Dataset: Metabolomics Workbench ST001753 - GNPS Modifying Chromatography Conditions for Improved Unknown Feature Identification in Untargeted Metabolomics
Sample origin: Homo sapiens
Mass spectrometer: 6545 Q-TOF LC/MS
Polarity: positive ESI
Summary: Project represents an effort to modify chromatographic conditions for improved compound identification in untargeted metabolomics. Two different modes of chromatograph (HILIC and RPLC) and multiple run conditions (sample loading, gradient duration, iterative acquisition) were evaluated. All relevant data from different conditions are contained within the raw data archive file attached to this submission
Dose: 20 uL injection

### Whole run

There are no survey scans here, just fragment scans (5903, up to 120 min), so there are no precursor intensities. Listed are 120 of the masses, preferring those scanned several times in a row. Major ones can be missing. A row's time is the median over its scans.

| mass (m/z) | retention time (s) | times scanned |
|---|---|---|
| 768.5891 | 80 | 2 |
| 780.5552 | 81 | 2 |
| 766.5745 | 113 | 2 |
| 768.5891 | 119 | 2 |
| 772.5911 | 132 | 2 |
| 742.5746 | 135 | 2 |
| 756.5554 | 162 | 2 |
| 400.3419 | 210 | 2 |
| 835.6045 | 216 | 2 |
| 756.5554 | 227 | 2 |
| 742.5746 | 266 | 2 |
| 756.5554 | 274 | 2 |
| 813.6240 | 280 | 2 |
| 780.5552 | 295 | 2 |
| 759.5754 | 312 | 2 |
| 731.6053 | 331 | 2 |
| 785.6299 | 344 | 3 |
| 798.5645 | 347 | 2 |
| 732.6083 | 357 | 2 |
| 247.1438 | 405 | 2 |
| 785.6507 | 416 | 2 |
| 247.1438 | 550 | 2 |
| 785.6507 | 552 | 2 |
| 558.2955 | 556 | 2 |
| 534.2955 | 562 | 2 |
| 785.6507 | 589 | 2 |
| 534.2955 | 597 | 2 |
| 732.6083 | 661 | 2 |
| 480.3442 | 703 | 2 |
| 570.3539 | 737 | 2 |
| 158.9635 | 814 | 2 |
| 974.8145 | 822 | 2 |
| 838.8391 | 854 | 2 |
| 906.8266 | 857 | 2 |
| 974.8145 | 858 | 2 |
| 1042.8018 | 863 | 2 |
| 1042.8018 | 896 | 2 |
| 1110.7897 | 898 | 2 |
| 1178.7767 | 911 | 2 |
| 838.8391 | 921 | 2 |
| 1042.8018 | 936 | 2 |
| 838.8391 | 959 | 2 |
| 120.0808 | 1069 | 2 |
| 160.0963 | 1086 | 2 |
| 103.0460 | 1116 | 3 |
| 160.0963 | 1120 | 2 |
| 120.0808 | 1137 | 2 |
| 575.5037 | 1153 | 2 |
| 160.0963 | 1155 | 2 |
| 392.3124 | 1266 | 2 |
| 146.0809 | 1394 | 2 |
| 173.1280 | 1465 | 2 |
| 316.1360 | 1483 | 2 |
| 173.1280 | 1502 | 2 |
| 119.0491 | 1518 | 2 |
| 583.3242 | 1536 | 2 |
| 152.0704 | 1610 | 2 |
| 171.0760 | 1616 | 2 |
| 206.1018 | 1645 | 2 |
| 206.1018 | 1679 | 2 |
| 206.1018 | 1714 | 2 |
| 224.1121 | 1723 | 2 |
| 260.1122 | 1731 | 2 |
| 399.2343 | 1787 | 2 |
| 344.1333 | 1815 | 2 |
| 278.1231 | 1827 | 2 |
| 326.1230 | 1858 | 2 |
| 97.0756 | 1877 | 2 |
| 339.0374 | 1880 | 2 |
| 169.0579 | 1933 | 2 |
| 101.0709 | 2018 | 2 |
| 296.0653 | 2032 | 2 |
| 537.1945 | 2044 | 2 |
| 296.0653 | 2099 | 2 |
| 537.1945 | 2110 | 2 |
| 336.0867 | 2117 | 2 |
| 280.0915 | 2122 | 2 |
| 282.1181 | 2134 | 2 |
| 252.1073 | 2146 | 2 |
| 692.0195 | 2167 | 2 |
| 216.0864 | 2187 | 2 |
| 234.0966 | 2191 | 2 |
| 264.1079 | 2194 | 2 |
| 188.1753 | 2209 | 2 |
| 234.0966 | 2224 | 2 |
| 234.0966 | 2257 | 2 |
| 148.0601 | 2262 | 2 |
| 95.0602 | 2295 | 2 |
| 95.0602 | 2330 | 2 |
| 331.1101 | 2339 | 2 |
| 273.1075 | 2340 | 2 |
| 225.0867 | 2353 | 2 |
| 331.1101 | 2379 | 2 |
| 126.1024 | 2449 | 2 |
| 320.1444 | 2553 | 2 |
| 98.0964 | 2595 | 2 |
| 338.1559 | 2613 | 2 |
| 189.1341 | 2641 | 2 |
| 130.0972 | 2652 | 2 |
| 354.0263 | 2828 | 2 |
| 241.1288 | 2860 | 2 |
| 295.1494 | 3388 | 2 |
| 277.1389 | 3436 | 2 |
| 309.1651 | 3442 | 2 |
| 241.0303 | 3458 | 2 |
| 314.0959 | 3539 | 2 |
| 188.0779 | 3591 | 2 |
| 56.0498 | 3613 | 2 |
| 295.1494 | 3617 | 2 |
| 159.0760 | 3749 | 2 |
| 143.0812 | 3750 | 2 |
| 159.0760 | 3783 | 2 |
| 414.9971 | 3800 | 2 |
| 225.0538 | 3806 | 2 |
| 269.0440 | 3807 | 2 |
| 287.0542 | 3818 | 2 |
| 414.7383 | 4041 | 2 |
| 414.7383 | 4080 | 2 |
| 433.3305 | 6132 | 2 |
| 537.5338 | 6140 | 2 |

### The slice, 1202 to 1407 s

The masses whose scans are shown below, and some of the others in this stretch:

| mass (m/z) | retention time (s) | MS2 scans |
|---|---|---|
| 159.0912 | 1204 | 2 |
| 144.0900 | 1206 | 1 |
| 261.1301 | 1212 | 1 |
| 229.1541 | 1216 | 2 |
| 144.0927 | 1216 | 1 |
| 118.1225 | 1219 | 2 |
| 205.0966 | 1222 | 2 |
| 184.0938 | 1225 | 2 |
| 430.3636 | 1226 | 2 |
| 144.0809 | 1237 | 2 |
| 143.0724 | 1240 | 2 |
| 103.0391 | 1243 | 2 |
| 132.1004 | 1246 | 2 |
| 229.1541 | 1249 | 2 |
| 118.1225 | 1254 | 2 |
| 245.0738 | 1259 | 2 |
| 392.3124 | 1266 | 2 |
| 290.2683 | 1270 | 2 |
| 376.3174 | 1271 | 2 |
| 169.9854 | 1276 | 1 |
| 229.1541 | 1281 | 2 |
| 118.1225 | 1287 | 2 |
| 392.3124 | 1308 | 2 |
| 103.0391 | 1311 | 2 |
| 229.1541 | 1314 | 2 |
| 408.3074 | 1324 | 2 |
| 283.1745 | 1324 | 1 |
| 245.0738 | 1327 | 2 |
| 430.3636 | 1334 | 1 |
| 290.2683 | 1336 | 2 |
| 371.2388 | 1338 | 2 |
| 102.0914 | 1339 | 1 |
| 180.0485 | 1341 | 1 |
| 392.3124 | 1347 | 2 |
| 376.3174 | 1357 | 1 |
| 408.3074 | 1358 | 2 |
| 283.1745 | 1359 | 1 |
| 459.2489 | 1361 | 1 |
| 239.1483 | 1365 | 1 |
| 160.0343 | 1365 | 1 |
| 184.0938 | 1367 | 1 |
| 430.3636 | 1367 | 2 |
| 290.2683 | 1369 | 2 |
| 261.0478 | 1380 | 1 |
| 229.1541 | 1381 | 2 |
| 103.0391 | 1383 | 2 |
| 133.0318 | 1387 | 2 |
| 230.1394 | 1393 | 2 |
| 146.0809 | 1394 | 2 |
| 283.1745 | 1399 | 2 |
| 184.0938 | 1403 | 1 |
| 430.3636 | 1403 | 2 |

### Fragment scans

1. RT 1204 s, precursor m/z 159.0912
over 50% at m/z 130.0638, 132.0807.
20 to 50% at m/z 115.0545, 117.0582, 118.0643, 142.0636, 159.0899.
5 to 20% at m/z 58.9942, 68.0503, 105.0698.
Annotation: C10H11N2+; most likely C10H10N2 as [M+H]+. No structure assigned.
Structure candidates for C10H10N2 [M+H]+, most likely first:
  1,2,3,4-tetrahydropyrrolo[2,3-b]indole, c1ccc2c3c([nH]c2c1)NCC3 0.15
  something else 0.85
Annotated peaks:
  159.0899 C10H11N2+ (precursor)
  132.0807 C9H10N+ (loss of HCN)
  118.0643 C8H8N+ (loss of C2H3N)
  117.0582 C8H7N+•
  115.0545 C9H7+ (loss of CH4N2)
  105.0698 C8H9+ (loss of C2H2N2)
  68.0503 C4H6N+ (loss of C6H5N)

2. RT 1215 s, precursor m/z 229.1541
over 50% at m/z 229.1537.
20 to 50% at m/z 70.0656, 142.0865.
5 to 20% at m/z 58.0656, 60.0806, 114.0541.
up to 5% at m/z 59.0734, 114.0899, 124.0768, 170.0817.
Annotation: Tentatively Tmap, CC(C(=O)N1CCCC1C(=O)[O-])[N+](C)(C)C (C11H21N2O3, [M]+). Class: Carboxylic acids and derivatives.
Structure candidates for C11H20N2O3 [M]+, most likely first:
  Tmap, CC(C(=O)N1CCCC1C(=O)[O-])[N+](C)(C)C 0.70
  something else 0.30
Annotated peaks:
  229.1537 C11H21N2O3+ (precursor)
  170.0817 C8H12NO3+ (loss of C3H9N)
  142.0865 C7H12NO2+ (loss of C4H9NO)
  124.0768 C7H10NO+
  114.0541 C5H8NO2+
  70.0656 C4H8N+
  60.0806 C3H10N+
  58.0656 C3H8N+

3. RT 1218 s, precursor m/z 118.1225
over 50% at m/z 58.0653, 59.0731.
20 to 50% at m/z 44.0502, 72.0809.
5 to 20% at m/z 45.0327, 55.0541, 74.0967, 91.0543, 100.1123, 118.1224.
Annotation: [M+H]+ of C6H15NO, probably N,N-Diethylethanolamine, CCN(CC)CCO. Class: Organonitrogen compounds.
Structure candidates for C6H15NO [M+H]+, most likely first:
  N,N-Diethylethanolamine, CCN(CC)CCO 0.80
  something else 0.20
Annotated peaks:
  118.1224 C6H16NO+ (precursor)
  100.1123 C6H14N+ (loss of H2O)
  74.0967 C4H12N+ (loss of C2H4O)
  72.0809 C4H10N+ (loss of C2H6O)
  58.0653 C3H8N+ (loss of C3H8O)
  55.0541 C4H7+
  45.0327 C2H5O+ (loss of C4H11N)
  44.0502 C2H6N+ (loss of C4H10O)

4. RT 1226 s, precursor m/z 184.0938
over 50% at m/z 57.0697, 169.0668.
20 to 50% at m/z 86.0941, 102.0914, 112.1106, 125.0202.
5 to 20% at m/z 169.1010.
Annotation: C7H15NNaO3+; most likely C7H15NO3 as [M+Na]+. No structure assigned. A better scan would help confirm this.
Annotated peaks:
  125.0202 C4H6NaO3+ (loss of C3H9N)
  102.0914 C5H12NO+ (loss of C2H3NaO2)
  57.0697 C4H9+

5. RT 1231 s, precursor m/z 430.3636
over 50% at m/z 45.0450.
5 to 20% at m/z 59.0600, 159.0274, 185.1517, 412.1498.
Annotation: By mass alone: 59.0600 C2H7N2+. Candidate ion formulas, none certain: C23H48N3O4+ 0.34. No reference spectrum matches.

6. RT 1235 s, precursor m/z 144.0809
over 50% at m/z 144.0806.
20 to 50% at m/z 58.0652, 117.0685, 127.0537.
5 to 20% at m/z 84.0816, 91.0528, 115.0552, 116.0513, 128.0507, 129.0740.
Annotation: The ion is C10H10N+. A better scan would help confirm this.

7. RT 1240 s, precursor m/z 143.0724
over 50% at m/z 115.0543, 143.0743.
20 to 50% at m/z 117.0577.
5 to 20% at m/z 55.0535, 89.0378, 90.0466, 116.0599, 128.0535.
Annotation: By mass alone: 115.0543 C9H7+. No confident formula. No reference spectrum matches.

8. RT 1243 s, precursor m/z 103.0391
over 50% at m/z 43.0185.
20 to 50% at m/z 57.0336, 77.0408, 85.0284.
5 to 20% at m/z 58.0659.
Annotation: Tentatively Acetoacetic acid, CC(=O)CC(=O)O (C4H6O3, [M+H]+).
Structure candidates for C4H6O3 [M+H]+, most likely first:
  Acetoacetic acid, CC(=O)CC(=O)O 0.60
  something else 0.40
Annotated peaks:
  85.0284 C4H5O2+ (loss of H2O)
  57.0336 C3H5O+ (loss of CH2O2)
  43.0185 C2H3O+ (loss of C2H4O2)

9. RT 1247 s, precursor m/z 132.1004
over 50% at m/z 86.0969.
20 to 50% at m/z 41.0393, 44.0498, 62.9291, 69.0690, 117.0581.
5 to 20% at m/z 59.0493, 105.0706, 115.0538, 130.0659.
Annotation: By mass alone: 86.0969 C5H12N+, 69.0690 C5H9+, 59.0493 C3H7O+, 44.0498 C2H6N+. Commonly read as 86.0969 (leucine or isoleucine immonium), though other structures fit. No confident formula. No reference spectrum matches.

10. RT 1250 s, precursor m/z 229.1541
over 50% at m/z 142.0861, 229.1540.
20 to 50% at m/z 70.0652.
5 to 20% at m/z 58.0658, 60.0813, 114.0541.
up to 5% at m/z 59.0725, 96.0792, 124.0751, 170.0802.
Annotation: Tentatively Tmap, CC(C(=O)N1CCCC1C(=O)[O-])[N+](C)(C)C (C11H21N2O3, [M]+). Class: Carboxylic acids and derivatives.
Structure candidates for C11H20N2O3 [M]+, most likely first:
  Tmap, CC(C(=O)N1CCCC1C(=O)[O-])[N+](C)(C)C 0.70
  something else 0.30
Annotated peaks:
  229.1540 C11H21N2O3+ (precursor)
  170.0802 C8H12NO3+ (loss of C3H9N)
  142.0861 C7H12NO2+ (loss of C4H9NO)
  124.0751 C7H10NO+
  114.0541 C5H8NO2+
  70.0652 C4H8N+
  60.0813 C3H10N+
  58.0658 C3H8N+

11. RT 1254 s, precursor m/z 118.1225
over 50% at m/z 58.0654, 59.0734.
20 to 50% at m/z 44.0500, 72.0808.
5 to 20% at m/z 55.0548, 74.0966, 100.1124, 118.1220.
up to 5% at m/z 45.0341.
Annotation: [M+H]+ of C6H15NO, probably N,N-Diethylethanolamine, CCN(CC)CCO. Class: Organonitrogen compounds.
Structure candidates for C6H15NO [M+H]+, most likely first:
  N,N-Diethylethanolamine, CCN(CC)CCO 0.80
  something else 0.20
Annotated peaks:
  118.1220 C6H16NO+ (precursor)
  100.1124 C6H14N+ (loss of H2O)
  74.0966 C4H12N+ (loss of C2H4O)
  72.0808 C4H10N+ (loss of C2H6O)
  58.0654 C3H8N+ (loss of C3H8O)
  55.0548 C4H7+
  45.0341 C2H5O+ (loss of C4H11N)
  44.0500 C2H6N+ (loss of C4H10O)

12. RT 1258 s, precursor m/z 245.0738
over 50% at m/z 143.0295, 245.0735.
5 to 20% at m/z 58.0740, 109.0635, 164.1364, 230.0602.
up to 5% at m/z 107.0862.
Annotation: Best ion formula, uncertain: C7H14N2NaO6+. A better scan would help confirm this.
Structure candidates for C7H14N2O6 [M+Na]+, most likely first:
  Antibiotic SF 1933, NC(=O)NC(C=O)C(O)C(O)C(O)CO 0.27
  something else 0.73
Annotated peaks:
  245.0735 C7H14N2NaO6+ (precursor)
  109.0635 C5H10NaO+

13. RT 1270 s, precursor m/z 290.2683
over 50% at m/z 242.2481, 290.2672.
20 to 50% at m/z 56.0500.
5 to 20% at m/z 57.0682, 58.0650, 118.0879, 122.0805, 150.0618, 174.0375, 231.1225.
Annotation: [M+H]+ of C16H35NO3; a weak lead is N,N-bis(2-hydroxyethyl)dodecan-1-amine oxide, CCCCCCCCCCCC[N+]([O-])(CCO)CCO or something close to it. Class: Organonitrogen compounds. A better scan would help confirm this.
Annotated peaks:
  290.2672 C16H36NO3+ (precursor)
  242.2481 C15H32NO+ (loss of CH4O2)
  122.0805 C4H12NO3+
  58.0650 C3H8N+
  56.0500 C3H6N+

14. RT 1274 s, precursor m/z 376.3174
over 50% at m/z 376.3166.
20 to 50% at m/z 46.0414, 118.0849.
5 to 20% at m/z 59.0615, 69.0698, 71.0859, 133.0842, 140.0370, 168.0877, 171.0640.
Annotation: By mass alone: 71.0859 C5H11+, 69.0698 C5H9+, 59.0615 C2H7N2+. No confident formula. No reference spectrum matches.

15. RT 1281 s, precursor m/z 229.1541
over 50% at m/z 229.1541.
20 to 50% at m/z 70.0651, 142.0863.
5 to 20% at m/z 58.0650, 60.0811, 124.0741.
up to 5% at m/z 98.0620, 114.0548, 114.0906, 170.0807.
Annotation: [M]+ of C11H21N2O3, probably Tmap, CC(C(=O)N1CCCC1C(=O)[O-])[N+](C)(C)C. Class: Carboxylic acids and derivatives.
Structure candidates for C11H20N2O3 [M]+, most likely first:
  Tmap, CC(C(=O)N1CCCC1C(=O)[O-])[N+](C)(C)C 0.70
  something else 0.30
Annotated peaks:
  229.1541 C11H21N2O3+ (precursor)
  170.0807 C8H12NO3+ (loss of C3H9N)
  142.0863 C7H12NO2+ (loss of C4H9NO)
  114.0906 C6H12NO+
  114.0548 C5H8NO2+
  70.0651 C4H8N+ pyrrolinium (proline/pyrrolidine immonium)
  60.0811 C3H10N+ protonated trimethylamine
  58.0650 C3H8N+

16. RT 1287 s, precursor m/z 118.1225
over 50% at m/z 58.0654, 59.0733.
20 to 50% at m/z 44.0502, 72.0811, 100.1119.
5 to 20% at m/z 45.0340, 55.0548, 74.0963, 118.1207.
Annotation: [M+H]+ of C6H15NO, probably N,N-Diethylethanolamine, CCN(CC)CCO. Class: Organonitrogen compounds.
Structure candidates for C6H15NO [M+H]+, most likely first:
  N,N-Diethylethanolamine, CCN(CC)CCO 0.80
  something else 0.20
Annotated peaks:
  100.1119 C6H14N+ (loss of H2O)
  74.0963 C4H12N+ (loss of C2H4O)
  72.0811 C4H10N+ (loss of C2H6O)
  58.0654 C3H8N+ (loss of C3H8O)
  55.0548 C4H7+
  45.0340 C2H5O+ (loss of C4H11N)
  44.0502 C2H6N+ (loss of C4H10O)

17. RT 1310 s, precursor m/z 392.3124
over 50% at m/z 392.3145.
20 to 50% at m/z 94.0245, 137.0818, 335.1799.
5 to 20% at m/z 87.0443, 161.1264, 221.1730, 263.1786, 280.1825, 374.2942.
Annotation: By mass alone: 87.0443 C4H7O2+. No confident formula. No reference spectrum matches.

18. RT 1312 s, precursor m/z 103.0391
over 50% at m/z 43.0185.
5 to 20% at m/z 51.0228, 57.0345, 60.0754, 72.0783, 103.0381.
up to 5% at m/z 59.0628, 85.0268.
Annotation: C4H7O3+; most likely C4H6O3 as [M+H]+. No structure assigned.
Structure candidates for C4H6O3 [M+H]+, most likely first:
  Acetoacetic acid, CC(=O)CC(=O)O 0.08
  Acetic anhydride, CC(=O)OC(C)=O 0.04
  something else 0.88
Annotated peaks:
  103.0381 C4H7O3+ (precursor)
  57.0345 C3H5O+ (loss of CH2O2)
  43.0185 C2H3O+ (loss of C2H4O2)

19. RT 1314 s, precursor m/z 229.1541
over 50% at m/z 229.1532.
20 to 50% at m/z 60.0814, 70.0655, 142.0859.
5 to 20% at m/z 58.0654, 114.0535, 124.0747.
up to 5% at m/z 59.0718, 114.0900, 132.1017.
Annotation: Tentatively Tmap, CC(C(=O)N1CCCC1C(=O)[O-])[N+](C)(C)C (C11H21N2O3, [M]+). Class: Carboxylic acids and derivatives.
Structure candidates for C11H20N2O3 [M]+, most likely first:
  Tmap, CC(C(=O)N1CCCC1C(=O)[O-])[N+](C)(C)C 0.69
  something else 0.31
Annotated peaks:
  229.1532 C11H21N2O3+ (precursor)
  142.0859 C7H12NO2+ (loss of C4H9NO)
  132.1017 C6H14NO2+ (loss of C5H7NO)
  124.0747 C7H10NO+
  70.0655 C4H8N+
  60.0814 C3H10N+
  58.0654 C3H8N+

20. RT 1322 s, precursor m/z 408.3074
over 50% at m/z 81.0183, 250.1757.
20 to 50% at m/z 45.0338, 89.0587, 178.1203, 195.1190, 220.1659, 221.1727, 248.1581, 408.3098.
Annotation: By mass alone: 89.0587 C4H9O2+, 45.0338 C2H5O+. Commonly read as 89.0587 (polyethylene glycol unit), though other structures fit. No confident formula. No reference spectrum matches.

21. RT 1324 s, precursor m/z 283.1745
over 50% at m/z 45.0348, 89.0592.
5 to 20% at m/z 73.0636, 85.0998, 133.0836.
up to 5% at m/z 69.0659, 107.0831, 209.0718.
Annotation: Best ion formula, uncertain: C12H27O7+. Another ion of the same compound would help confirm this.

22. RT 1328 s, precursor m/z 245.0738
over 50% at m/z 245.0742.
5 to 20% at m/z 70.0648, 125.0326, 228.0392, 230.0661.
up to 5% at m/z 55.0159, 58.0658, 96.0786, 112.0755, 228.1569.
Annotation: Best ion formula, uncertain: C7H14N2NaO6+. A better scan would help confirm this.
Annotated peaks:
  245.0742 C7H14N2NaO6+ (precursor)
  125.0326 C3H6N2NaO2+
  112.0755 C6H10NO+
  96.0786 C4H11NNa+
  70.0648 C4H8N+
  58.0658 C3H8N+
  55.0159 CH4NaO+

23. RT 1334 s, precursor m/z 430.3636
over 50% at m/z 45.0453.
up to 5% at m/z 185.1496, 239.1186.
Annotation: Candidate ion formulas, none certain: C23H48N3O4+ 0.10. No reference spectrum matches.

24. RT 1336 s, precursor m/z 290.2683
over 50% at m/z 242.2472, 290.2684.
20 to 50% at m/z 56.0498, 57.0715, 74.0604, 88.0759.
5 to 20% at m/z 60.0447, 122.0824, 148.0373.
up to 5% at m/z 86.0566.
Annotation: [M+H]+ of C16H35NO3; a weak lead is N,N-bis(2-hydroxyethyl)dodecan-1-amine oxide, CCCCCCCCCCCC[N+]([O-])(CCO)CCO or something close to it. Class: Organonitrogen compounds.
Structure candidates for C16H35NO3 [M+H]+, most likely first:
  N,N-bis(2-hydroxyethyl)dodecan-1-amine oxide, CCCCCCCCCCCC[N+]([O-])(CCO)CCO 0.30
  something else 0.70
Annotated peaks:
  290.2684 C16H36NO3+ (precursor)
  242.2472 C15H32NO+ (loss of CH4O2)
  88.0759 C4H10NO+
  74.0604 C3H8NO+
  60.0447 C2H6NO+
  56.0498 C3H6N+

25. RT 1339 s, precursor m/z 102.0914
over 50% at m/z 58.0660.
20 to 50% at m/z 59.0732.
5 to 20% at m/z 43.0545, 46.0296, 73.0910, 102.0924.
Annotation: Likely Glycine betaine aldehyde, C[N+](C)(C)CC=O or a close isomer (C5H12NO, [M]+).
Structure candidates for C5H12NO [M]+, most likely first:
  Glycine betaine aldehyde, C[N+](C)(C)CC=O 0.47
  something else 0.53
Annotated peaks:
  102.0924 C5H12NO+ (precursor)
  58.0660 C3H8N+ (loss of C2H4O)
  46.0296 CH4NO+ (loss of C4H8)
  43.0545 C3H7+ (loss of C2H5NO)

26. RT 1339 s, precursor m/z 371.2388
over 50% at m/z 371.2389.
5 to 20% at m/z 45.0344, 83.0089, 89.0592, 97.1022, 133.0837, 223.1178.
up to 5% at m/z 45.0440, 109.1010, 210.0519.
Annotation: By mass alone: 109.1010 C8H13+, 97.1022 C7H13+, 89.0592 C4H9O2+, 45.0344 C2H5O+. Commonly read as 89.0592 (polyethylene glycol unit), though other structures fit. No confident formula. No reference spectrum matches.

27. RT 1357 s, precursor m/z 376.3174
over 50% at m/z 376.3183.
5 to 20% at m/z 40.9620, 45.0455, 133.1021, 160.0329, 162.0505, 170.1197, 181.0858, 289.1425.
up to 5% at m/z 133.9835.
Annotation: By mass alone: 133.1021 C10H13+. Candidate ion formulas, none certain: C19H42N3O4+ 0.10. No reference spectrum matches.

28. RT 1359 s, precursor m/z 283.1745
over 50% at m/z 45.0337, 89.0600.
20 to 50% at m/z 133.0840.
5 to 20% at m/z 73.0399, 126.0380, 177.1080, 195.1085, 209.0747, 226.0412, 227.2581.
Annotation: [M+H]+ of C12H26O7, probably Hexaethylene glycol, OCCOCCOCCOCCOCCOCCO. Class: Organooxygen compounds. A better scan would help confirm this.
Structure candidates for C12H26O7 [M+H]+, most likely first:
  Hexaethylene glycol, OCCOCCOCCOCCOCCOCCO 0.81
  something else 0.19
Annotated peaks:
  89.0600 C4H9O2+
  45.0337 C2H5O+

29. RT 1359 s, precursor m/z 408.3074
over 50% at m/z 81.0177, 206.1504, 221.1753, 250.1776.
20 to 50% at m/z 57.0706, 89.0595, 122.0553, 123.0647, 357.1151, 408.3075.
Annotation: By mass alone: 89.0595 C4H9O2+, 57.0706 C4H9+. Commonly read as 89.0595 (polyethylene glycol unit), though other structures fit. No confident formula. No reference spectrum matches.

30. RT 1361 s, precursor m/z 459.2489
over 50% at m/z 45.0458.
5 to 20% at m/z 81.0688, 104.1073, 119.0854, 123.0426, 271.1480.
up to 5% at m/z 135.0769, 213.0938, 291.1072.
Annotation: By mass alone: 119.0854 C9H11+, 104.1073 C5H14NO+. No confident formula. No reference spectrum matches.

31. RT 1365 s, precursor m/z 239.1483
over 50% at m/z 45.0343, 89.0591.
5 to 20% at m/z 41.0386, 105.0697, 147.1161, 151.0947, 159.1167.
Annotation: Likely pentaethylene glycol, OCCOCCOCCOCCOCCO or a close isomer (C10H22O6, [M+H]+). Class: Organooxygen compounds.
Structure candidates for C10H22O6 [M+H]+, most likely first:
  pentaethylene glycol, OCCOCCOCCOCCOCCO 0.37
  something else 0.63
Annotated peaks:
  105.0697 C8H9+
  89.0591 C4H9O2+
  45.0343 C2H5O+
  41.0386 C3H5+

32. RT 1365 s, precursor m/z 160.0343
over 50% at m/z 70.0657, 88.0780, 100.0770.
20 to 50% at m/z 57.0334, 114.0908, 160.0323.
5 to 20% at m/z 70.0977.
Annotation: No confident formula. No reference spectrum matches.

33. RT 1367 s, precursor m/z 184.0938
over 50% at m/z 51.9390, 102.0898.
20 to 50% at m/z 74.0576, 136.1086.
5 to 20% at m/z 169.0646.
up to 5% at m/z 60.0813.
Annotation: The ion is C7H15NNaO3+. Another ion of the same compound would help confirm this.

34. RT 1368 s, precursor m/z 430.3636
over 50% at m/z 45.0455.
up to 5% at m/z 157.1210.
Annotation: Candidate ion formulas, none certain: C23H48N3O4+ 0.41. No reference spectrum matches.

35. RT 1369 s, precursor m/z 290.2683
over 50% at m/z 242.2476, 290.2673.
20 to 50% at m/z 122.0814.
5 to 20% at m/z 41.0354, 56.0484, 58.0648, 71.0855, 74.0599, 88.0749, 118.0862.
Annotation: [M+H]+ of C16H35NO3; a weak lead is N,N-bis(2-hydroxyethyl)dodecan-1-amine oxide, CCCCCCCCCCCC[N+]([O-])(CCO)CCO or something close to it. Class: Organonitrogen compounds.
Structure candidates for C16H35NO3 [M+H]+, most likely first:
  N,N-bis(2-hydroxyethyl)dodecan-1-amine oxide, CCCCCCCCCCCC[N+]([O-])(CCO)CCO 0.30
  something else 0.70
Annotated peaks:
  290.2673 C16H36NO3+ (precursor)
  242.2476 C15H32NO+ (loss of CH4O2)
  122.0814 C4H12NO3+
  118.0862 C5H12NO2+
  88.0749 C4H10NO+
  74.0599 C3H8NO+
  71.0855 C5H11+
  58.0648 C3H8N+
  56.0484 C3H6N+

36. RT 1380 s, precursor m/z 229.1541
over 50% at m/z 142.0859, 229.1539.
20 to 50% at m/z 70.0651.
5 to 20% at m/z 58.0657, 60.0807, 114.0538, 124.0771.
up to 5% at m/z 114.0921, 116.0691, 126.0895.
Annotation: Tentatively Tmap, CC(C(=O)N1CCCC1C(=O)[O-])[N+](C)(C)C (C11H21N2O3, [M]+). Class: Carboxylic acids and derivatives.
Structure candidates for C11H20N2O3 [M]+, most likely first:
  Tmap, CC(C(=O)N1CCCC1C(=O)[O-])[N+](C)(C)C 0.70
  something else 0.30
Annotated peaks:
  229.1539 C11H21N2O3+ (precursor)
  142.0859 C7H12NO2+ (loss of C4H9NO)
  114.0921 C6H12NO+
  114.0538 C5H8NO2+
  70.0651 C4H8N+
  60.0807 C3H10N+
  58.0657 C3H8N+

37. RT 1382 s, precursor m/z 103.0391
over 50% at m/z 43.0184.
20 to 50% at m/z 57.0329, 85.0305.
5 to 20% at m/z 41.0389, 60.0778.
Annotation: Tentatively Acetoacetic acid, CC(=O)CC(=O)O (C4H6O3, [M+H]+).
Structure candidates for C4H6O3 [M+H]+, most likely first:
  Acetoacetic acid, CC(=O)CC(=O)O 0.60
  something else 0.40
Annotated peaks:
  57.0329 C3H5O+ (loss of CH2O2)
  43.0184 C2H3O+ (loss of C2H4O2)
  41.0389 C3H5+ (loss of CH2O3)

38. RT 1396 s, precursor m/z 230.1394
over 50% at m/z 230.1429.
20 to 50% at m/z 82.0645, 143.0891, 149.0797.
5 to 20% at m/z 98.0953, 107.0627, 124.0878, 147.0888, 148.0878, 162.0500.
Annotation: By mass alone: 98.0953 C6H12N+. No confident formula. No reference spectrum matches.

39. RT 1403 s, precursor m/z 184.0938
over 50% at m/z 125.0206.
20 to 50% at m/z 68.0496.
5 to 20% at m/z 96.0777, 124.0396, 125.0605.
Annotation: Best ion formula, uncertain: C7H15NNaO3+. A better scan would help confirm this.
Annotated peaks:
  125.0605 C7H9O2+
  125.0206 C4H6NaO3+ (loss of C3H9N)
  96.0777 C4H11NNa+ (loss of C3H4O3)
  68.0496 C4H6N+

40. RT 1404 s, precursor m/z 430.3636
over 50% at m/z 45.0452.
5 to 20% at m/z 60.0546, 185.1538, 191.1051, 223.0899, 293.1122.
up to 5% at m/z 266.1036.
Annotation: Candidate ion formulas, none certain: C23H48N3O4+ 0.22. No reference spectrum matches.

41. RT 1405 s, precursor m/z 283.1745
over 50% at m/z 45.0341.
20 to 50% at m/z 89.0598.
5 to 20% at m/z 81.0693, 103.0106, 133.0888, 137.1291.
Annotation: Tentatively Hexaethylene glycol, OCCOCCOCCOCCOCCOCCO (C12H26O7, [M+H]+). Class: Organooxygen compounds.
Structure candidates for C12H26O7 [M+H]+, most likely first:
  Hexaethylene glycol, OCCOCCOCCOCCOCCOCCO 0.68
  something else 0.32
Annotated peaks:
  89.0598 C4H9O2+
  81.0693 C6H9+
  45.0341 C2H5O+

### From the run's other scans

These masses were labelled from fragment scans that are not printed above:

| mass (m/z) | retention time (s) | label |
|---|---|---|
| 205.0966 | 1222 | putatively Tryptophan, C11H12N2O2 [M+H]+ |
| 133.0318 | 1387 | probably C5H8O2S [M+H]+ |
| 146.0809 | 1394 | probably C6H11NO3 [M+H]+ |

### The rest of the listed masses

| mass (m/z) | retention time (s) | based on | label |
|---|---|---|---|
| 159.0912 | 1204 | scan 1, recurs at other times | probably C10H10N2 [M+H]+ (perhaps background, or a peak's tail) |
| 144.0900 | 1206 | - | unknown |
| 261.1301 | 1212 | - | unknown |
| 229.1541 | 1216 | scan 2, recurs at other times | tentatively Tmap, C11H21N2O3 [M]+ (perhaps background, or a peak's tail) |
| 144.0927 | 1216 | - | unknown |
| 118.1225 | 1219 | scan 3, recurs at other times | likely N,N-Diethylethanolamine, C6H15NO [M+H]+, usually a lab contaminant (perhaps background, or a peak's tail) |
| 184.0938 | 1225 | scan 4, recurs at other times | probably C7H15NO3 [M+Na]+ (perhaps background, or a peak's tail) |
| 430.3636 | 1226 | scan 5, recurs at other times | unknown (perhaps background, or a peak's tail) |
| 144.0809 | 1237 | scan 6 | probably C10H10N+ |
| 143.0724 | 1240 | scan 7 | unknown |
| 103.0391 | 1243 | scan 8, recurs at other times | tentatively Acetoacetic acid, C4H6O3 [M+H]+ (perhaps background, or a peak's tail) |
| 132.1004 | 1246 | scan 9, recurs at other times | unknown (perhaps background, or a peak's tail) |
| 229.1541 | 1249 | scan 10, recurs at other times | tentatively Tmap, C11H21N2O3 [M]+ (perhaps background, or a peak's tail) |
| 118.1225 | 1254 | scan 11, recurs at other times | likely N,N-Diethylethanolamine, C6H15NO [M+H]+, usually a lab contaminant (perhaps background, or a peak's tail) |
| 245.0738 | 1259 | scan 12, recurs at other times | tentatively C7H14N2NaO6+ (perhaps background, or a peak's tail) |
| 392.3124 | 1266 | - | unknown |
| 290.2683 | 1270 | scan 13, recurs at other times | tentatively N,N-bis(2-hydroxyethyl)dodecan-1-amine oxide or an isomer, C16H35NO3 [M+H]+, usually a lab contaminant (perhaps background, or a peak's tail) |
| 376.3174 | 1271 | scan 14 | unknown |
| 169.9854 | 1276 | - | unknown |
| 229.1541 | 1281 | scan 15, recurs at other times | likely Tmap, C11H21N2O3 [M]+ (perhaps background, or a peak's tail) |
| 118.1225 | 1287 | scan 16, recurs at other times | likely N,N-Diethylethanolamine, C6H15NO [M+H]+, usually a lab contaminant (perhaps background, or a peak's tail) |
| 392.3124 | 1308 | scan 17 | unknown |
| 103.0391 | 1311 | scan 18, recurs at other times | probably C4H6O3 [M+H]+ (perhaps background, or a peak's tail) |
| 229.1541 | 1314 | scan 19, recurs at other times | tentatively Tmap, C11H21N2O3 [M]+ (perhaps background, or a peak's tail) |
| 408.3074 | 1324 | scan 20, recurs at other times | unknown (perhaps background, or a peak's tail) |
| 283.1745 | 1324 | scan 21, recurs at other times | tentatively C12H27O7+ (perhaps background, or a peak's tail) |
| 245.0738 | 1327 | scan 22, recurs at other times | tentatively C7H14N2NaO6+ (perhaps background, or a peak's tail) |
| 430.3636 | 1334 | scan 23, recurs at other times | unknown (perhaps background, or a peak's tail) |
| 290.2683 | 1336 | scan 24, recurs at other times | tentatively N,N-bis(2-hydroxyethyl)dodecan-1-amine oxide or an isomer, C16H35NO3 [M+H]+, usually a lab contaminant (perhaps background, or a peak's tail) |
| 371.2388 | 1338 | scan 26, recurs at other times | unknown (perhaps background, or a peak's tail) |
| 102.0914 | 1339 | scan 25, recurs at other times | likely Glycine betaine aldehyde or an isomer, C5H12NO [M]+ (perhaps background, or a peak's tail) |
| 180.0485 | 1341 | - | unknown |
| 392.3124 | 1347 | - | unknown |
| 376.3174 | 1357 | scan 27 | unknown |
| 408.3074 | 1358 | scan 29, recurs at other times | unknown (perhaps background, or a peak's tail) |
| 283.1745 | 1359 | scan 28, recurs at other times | likely Hexaethylene glycol, C12H26O7 [M+H]+, usually a lab contaminant (perhaps background, or a peak's tail) |
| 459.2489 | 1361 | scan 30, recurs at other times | unknown (perhaps background, or a peak's tail) |
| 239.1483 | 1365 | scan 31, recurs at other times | likely pentaethylene glycol or an isomer, C10H22O6 [M+H]+, usually a lab contaminant (perhaps background, or a peak's tail) |
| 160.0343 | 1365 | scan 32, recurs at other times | unknown (perhaps background, or a peak's tail) |
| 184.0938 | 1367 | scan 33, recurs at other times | probably C7H15NNaO3+ (perhaps background, or a peak's tail) |
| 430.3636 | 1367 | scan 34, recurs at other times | unknown (perhaps background, or a peak's tail) |
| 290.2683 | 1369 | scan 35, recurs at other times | tentatively N,N-bis(2-hydroxyethyl)dodecan-1-amine oxide or an isomer, C16H35NO3 [M+H]+, usually a lab contaminant (perhaps background, or a peak's tail) |
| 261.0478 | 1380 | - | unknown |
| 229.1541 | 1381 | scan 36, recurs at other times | tentatively Tmap, C11H21N2O3 [M]+ (perhaps background, or a peak's tail) |
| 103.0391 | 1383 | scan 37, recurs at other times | tentatively Acetoacetic acid, C4H6O3 [M+H]+ (perhaps background, or a peak's tail) |
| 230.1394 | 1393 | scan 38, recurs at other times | unknown (perhaps background, or a peak's tail) |
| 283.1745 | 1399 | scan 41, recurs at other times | tentatively Hexaethylene glycol, C12H26O7 [M+H]+, usually a lab contaminant (perhaps background, or a peak's tail) |
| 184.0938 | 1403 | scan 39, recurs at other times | tentatively C7H15NNaO3+ (perhaps background, or a peak's tail) |
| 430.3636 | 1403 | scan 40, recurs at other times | unknown (perhaps background, or a peak's tail) |